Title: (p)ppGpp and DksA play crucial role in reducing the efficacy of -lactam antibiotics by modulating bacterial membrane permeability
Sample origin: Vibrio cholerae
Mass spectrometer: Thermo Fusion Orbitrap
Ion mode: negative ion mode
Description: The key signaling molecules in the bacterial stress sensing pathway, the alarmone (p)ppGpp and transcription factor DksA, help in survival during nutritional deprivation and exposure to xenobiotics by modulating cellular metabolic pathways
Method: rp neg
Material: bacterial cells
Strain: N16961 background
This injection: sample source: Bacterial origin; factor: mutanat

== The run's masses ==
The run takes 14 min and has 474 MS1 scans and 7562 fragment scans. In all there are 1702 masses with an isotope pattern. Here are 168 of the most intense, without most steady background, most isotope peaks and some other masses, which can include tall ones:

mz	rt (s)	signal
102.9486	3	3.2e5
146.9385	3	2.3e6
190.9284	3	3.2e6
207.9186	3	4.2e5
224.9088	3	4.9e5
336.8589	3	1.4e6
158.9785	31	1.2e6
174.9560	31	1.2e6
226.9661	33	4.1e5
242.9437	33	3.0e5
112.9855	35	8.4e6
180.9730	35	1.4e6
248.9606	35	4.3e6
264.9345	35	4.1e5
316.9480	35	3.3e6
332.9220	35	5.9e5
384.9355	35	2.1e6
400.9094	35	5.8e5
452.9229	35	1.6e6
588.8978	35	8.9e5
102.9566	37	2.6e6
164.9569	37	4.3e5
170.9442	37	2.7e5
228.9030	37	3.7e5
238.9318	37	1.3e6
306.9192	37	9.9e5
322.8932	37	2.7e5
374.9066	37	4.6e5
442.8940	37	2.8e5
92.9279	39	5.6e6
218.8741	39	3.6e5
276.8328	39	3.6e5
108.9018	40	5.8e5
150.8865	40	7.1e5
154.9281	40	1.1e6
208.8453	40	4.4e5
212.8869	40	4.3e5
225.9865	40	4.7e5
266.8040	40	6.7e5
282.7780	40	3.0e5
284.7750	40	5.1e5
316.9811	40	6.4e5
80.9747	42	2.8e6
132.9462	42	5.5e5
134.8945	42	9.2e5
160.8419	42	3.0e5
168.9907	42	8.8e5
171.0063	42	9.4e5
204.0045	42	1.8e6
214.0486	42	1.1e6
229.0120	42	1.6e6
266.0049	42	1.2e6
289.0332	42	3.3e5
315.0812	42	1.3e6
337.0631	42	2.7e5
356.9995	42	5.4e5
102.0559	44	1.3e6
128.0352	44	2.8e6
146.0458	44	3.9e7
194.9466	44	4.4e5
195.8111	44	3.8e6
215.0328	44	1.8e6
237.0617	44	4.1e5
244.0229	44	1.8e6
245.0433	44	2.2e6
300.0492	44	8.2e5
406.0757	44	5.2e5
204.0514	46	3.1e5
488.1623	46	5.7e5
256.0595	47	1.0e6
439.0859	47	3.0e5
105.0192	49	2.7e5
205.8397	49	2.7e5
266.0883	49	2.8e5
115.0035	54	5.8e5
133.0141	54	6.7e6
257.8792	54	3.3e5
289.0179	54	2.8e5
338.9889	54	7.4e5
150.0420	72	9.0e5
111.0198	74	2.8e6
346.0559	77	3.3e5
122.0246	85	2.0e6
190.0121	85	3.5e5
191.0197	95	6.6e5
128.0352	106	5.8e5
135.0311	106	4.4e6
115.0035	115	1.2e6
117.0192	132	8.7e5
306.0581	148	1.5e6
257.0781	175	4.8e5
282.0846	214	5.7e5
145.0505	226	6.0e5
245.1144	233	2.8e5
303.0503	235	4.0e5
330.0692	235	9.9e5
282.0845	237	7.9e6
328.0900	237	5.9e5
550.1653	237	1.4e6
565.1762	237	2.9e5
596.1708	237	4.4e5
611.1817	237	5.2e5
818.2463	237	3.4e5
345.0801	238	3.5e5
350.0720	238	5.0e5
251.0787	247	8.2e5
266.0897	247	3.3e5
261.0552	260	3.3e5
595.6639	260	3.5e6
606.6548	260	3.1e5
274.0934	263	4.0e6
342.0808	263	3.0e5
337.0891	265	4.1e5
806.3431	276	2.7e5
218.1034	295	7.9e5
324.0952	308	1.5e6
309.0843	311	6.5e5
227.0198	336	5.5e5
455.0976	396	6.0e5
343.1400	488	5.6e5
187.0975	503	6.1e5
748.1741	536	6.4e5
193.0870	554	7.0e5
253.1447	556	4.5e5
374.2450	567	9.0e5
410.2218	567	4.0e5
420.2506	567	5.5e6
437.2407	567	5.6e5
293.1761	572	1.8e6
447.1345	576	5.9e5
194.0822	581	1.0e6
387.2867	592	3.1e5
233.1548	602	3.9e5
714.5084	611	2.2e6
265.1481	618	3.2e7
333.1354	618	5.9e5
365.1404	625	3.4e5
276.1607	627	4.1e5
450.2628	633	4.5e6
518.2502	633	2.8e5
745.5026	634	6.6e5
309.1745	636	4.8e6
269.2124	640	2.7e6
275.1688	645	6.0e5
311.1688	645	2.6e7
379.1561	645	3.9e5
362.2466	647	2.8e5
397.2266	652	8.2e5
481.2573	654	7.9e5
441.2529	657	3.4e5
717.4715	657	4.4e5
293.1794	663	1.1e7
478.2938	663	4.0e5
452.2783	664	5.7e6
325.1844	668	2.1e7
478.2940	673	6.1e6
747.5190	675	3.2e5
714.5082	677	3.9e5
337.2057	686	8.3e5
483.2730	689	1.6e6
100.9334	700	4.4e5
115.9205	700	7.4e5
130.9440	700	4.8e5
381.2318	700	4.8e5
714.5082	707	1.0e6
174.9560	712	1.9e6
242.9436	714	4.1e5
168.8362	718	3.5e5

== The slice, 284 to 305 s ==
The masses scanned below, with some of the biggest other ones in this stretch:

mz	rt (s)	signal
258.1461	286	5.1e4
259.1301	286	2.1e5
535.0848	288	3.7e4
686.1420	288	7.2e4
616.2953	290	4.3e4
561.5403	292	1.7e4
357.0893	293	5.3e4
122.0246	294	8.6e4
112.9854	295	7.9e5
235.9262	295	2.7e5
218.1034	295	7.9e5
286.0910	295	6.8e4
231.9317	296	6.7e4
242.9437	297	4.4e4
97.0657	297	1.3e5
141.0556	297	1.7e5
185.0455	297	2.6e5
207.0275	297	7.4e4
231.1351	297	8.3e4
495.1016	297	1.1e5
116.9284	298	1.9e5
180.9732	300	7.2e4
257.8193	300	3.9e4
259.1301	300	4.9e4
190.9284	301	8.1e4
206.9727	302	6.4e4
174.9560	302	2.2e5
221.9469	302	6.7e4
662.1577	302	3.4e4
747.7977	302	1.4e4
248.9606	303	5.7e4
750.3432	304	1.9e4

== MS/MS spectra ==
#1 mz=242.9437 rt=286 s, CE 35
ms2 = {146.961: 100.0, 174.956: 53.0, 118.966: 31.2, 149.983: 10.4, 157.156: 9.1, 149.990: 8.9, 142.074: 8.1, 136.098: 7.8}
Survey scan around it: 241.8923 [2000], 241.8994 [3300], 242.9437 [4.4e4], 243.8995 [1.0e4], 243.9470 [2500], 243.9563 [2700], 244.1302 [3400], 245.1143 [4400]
Likely inorganic or metal-containing ion. A better scan would help confirm this.

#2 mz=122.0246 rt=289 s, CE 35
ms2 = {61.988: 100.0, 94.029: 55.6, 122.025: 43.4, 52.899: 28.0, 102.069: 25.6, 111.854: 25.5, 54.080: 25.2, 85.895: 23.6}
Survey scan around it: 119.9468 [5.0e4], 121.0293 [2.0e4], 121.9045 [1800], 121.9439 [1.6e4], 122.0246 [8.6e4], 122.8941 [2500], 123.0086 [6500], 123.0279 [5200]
Composition C6H4NO2-; not identified further. A better scan would help confirm this. Some main peaks are unassigned, so the spectrum may be mixed.

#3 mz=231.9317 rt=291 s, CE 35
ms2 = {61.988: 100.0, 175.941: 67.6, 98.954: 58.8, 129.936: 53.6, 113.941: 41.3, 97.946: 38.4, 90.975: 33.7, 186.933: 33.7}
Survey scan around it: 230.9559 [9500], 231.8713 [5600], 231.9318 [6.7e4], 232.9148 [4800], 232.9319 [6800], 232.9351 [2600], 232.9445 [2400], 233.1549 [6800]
Likely inorganic or metal-containing ion.

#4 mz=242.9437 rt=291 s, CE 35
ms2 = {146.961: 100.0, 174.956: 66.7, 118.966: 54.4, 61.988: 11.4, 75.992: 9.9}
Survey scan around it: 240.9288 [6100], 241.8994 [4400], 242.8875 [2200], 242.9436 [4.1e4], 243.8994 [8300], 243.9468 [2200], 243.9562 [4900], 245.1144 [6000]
Likely inorganic or metal-containing ion. A better scan would help confirm this.

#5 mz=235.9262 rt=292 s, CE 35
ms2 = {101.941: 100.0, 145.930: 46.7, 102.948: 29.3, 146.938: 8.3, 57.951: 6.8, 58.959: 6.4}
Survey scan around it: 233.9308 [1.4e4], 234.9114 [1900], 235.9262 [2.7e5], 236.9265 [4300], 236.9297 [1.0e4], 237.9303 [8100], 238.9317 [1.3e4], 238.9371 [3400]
Likely inorganic or metal-containing ion.

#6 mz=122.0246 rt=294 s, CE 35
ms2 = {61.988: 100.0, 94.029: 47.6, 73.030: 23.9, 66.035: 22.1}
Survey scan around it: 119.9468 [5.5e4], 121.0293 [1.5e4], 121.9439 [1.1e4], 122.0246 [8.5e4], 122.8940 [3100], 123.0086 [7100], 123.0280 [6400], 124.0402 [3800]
Composition C6H4NO2-; not identified further. A better scan would help confirm this. Some main peaks are unassigned, so the spectrum may be mixed.

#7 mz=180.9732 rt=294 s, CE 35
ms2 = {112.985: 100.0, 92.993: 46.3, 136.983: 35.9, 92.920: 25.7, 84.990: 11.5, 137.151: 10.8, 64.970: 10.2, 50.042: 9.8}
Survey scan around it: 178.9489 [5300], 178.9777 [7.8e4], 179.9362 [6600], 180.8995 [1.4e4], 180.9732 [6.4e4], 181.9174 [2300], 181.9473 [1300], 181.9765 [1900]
Likely Trifluoroacetic acid, O=C(O)C(F)(F)F (C2HF3O2, [M-H+HCOONa]-). Another ion of the same compound would help confirm this.
Assigned peaks: 84.990 = CF3O- loss of C2HNaO3; 112.985 = C2F3O2- loss of CHNaO2; 136.983 = C2HF3NaO2- loss of CO2

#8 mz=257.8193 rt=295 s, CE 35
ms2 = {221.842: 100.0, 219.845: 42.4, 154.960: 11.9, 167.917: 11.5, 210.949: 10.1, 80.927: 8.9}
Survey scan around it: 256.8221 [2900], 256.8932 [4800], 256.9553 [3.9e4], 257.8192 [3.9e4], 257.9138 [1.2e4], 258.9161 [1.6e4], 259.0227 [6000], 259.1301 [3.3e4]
Likely inorganic or metal-containing ion.

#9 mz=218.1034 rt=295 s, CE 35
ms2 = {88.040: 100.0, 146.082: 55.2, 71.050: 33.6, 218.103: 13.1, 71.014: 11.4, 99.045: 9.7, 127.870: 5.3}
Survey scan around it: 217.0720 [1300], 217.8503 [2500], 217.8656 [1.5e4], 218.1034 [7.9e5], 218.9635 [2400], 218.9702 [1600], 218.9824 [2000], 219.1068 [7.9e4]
Putatively pantothenic acid (C9H17NO5, [M-H]-): CC(C)(CO)C(O)C(=O)NCCC(=O)O A positional isomer or stereoisomer could give the same spectrum.
Assigned peaks: 71.014 = C3H3O2- loss of C6H13NO3; 71.050 = C4H7O- loss of C5H9NO4; 88.040 = C3H6NO2- loss of C6H10O3; 99.045 = C5H7O2- loss of C4H9NO3; 146.082 = C6H12NO3- loss of C3H4O2; 218.103 = C9H16NO5- (precursor)

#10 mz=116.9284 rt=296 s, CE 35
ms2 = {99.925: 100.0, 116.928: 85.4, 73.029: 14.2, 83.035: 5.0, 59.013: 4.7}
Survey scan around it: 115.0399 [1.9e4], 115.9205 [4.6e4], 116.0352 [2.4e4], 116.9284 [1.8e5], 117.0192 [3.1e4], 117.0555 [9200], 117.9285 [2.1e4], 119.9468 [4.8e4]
Likely inorganic or metal-containing ion. A better scan would help confirm this.

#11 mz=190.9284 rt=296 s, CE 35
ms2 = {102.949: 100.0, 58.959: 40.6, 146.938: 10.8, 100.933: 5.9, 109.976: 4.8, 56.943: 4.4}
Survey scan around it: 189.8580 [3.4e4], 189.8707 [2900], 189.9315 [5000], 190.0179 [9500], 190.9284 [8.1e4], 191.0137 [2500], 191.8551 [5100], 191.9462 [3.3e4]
Likely inorganic or metal-containing ion.

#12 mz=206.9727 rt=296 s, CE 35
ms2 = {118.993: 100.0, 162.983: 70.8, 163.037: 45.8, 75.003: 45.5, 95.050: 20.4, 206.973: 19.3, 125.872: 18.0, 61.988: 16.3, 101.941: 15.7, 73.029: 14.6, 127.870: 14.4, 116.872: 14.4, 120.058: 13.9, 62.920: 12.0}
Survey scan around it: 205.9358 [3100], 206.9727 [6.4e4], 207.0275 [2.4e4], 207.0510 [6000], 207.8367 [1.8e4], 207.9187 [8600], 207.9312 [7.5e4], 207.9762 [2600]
Likely inorganic or metal-containing ion. A better scan would help confirm this.

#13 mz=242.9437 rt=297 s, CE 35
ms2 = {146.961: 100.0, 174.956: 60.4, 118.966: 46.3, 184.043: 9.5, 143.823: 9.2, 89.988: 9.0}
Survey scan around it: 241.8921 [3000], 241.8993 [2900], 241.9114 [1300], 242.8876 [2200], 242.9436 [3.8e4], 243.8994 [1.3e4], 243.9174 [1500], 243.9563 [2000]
Likely inorganic or metal-containing ion. A better scan would help confirm this.

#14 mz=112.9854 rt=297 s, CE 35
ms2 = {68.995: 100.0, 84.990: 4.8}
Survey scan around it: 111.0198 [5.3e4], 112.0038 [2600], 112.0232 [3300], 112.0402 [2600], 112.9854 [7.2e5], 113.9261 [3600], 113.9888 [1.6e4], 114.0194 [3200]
Likely Trifluoroacetic acid, O=C(O)C(F)(F)F (C2HF3O2, [M-H]-). Likely class: Carboxylic acids and derivatives.
Possible structures for C2HF3O2 [M-H]- (probability): Trifluoroacetic acid, O=C(O)C(F)(F)F: 81%; none of these: 19%
Assigned peaks: 68.995 = CF3- loss of CO2; 84.990 = CF3O- loss of CO

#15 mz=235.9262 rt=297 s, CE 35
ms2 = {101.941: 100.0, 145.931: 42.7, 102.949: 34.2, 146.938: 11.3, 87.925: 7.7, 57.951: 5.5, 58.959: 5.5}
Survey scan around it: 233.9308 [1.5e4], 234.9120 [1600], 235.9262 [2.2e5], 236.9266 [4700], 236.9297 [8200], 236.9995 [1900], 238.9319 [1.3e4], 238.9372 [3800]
Likely inorganic or metal-containing ion.

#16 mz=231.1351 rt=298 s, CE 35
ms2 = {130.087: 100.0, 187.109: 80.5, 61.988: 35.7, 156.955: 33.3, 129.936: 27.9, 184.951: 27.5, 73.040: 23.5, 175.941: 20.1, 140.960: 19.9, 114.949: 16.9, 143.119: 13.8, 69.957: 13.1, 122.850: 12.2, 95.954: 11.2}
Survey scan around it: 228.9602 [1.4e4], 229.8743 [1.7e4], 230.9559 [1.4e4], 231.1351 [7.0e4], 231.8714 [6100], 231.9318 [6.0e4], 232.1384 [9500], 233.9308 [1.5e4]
Composition C10H19N2O4-; not identified further. Likely class: Carboxylic acids and derivatives.
Assigned peaks: 73.040 = C2H5N2O- loss of C8H14O3; 130.087 = C6H12NO2- loss of C4H7NO2; 143.119 = C7H15N2O- loss of C3H4O3; 187.109 = C8H15N2O3- loss of C2H4O

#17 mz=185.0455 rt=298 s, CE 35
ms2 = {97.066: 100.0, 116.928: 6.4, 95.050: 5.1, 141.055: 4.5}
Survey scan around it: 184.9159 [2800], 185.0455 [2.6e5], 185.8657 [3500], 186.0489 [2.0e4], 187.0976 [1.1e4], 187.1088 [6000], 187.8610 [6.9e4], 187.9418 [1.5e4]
Ion C8H9O5-, likely [M-H]- of C8H10O5; structure open.
Possible structures for C8H10O5 [M-H]- (probability): 3-(2-hydroxy-4-methyl-5-oxo-2H-furan-3-yl)propanoic acid, CC1=C(CCC(=O)O)C(O)OC1=O: 10%; none of these: 90%
Assigned peaks: 95.050 = C6H7O- loss of C2H2O4; 97.066 = C6H9O- loss of C2O4; 141.055 = C7H9O3- loss of CO2

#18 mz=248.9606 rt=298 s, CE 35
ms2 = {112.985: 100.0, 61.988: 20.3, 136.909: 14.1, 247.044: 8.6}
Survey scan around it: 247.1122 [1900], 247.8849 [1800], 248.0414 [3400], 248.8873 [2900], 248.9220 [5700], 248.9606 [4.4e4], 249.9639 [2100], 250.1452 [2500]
Likely inorganic or metal-containing ion.

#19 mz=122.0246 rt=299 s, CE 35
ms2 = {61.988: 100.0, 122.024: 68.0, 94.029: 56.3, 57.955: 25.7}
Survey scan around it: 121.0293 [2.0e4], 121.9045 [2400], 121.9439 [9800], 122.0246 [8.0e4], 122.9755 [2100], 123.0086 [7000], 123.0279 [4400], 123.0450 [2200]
Composition C6H4NO2-; not identified further. A better scan would help confirm this. Some main peaks are unassigned, so the spectrum may be mixed.

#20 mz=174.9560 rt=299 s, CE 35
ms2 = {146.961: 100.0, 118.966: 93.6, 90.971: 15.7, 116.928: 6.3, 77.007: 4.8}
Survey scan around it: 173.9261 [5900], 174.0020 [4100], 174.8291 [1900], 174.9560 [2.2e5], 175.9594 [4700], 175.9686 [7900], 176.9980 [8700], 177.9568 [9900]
Likely calcium adduct ion: CaC3H3O6-.

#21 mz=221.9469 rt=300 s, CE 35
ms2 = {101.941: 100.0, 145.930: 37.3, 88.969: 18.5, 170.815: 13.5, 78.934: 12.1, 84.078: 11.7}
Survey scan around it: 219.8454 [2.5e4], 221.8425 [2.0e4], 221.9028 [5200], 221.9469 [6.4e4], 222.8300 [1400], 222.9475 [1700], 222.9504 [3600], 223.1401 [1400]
Likely inorganic or metal-containing ion.

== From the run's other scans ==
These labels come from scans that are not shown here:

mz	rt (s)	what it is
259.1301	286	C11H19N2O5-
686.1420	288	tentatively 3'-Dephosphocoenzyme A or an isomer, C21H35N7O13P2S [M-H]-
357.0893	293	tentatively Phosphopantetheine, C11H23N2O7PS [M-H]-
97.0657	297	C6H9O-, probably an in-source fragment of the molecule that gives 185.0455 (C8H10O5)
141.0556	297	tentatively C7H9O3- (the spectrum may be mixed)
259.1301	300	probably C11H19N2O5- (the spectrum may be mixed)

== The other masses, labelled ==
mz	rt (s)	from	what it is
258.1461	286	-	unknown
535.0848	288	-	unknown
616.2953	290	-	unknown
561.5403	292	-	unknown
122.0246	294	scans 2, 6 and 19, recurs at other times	probably C6H4NO2- (the spectrum may be mixed) (perhaps background, or a peak's tail)
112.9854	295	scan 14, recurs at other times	likely Trifluoroacetic acid, C2HF3O2 [M-H]-, usually a lab contaminant (perhaps background, or a peak's tail)
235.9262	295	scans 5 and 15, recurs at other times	probably an inorganic or metal-containing ion (perhaps background, or a peak's tail)
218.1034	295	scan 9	putatively pantothenic acid, C9H17NO5 [M-H]-
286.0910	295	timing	probably [M-H+HCOONa]- of the molecule that gives 218.1034 (putatively pantothenic acid)
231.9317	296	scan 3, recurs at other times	probably an inorganic or metal-containing ion (perhaps background, or a peak's tail)
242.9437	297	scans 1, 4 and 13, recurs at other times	probably an inorganic or metal-containing ion (perhaps background, or a peak's tail)
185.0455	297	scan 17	probably C8H10O5 [M-H]-
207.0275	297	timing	probably [M+Na-2H]- of the molecule that gives 185.0455 (C8H10O5)
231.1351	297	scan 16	C10H19N2O4-
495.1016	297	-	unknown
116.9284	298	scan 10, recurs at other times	probably an inorganic or metal-containing ion (perhaps background, or a peak's tail)
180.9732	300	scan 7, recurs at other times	likely Trifluoroacetic acid, C2HF3O2 [M-H+HCOONa]-, usually a lab contaminant (perhaps background, or a peak's tail)
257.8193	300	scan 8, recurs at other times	probably an inorganic or metal-containing ion (perhaps background, or a peak's tail)
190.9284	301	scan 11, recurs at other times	probably an inorganic or metal-containing ion (perhaps background, or a peak's tail)
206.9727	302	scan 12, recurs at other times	probably an inorganic or metal-containing ion (perhaps background, or a peak's tail)
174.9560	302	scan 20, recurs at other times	probably a calcium adduct ion (perhaps background, or a peak's tail)
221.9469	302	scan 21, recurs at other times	probably an inorganic or metal-containing ion (perhaps background, or a peak's tail)
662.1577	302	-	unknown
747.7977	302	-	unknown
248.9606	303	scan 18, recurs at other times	probably an inorganic or metal-containing ion (perhaps background, or a peak's tail)
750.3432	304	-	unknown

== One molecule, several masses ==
- At 295 s, 2 masses probably come from one molecule, putatively pantothenic acid (C9H17NO5): 218.1034 [M-H]- and 286.0910 [M-H+HCOONa]-.
- At 297 s, 3 masses probably come from one molecule, C8H10O5: 185.0455 [M-H]-, 207.0275 [M+Na-2H]- and 97.0657 fragment.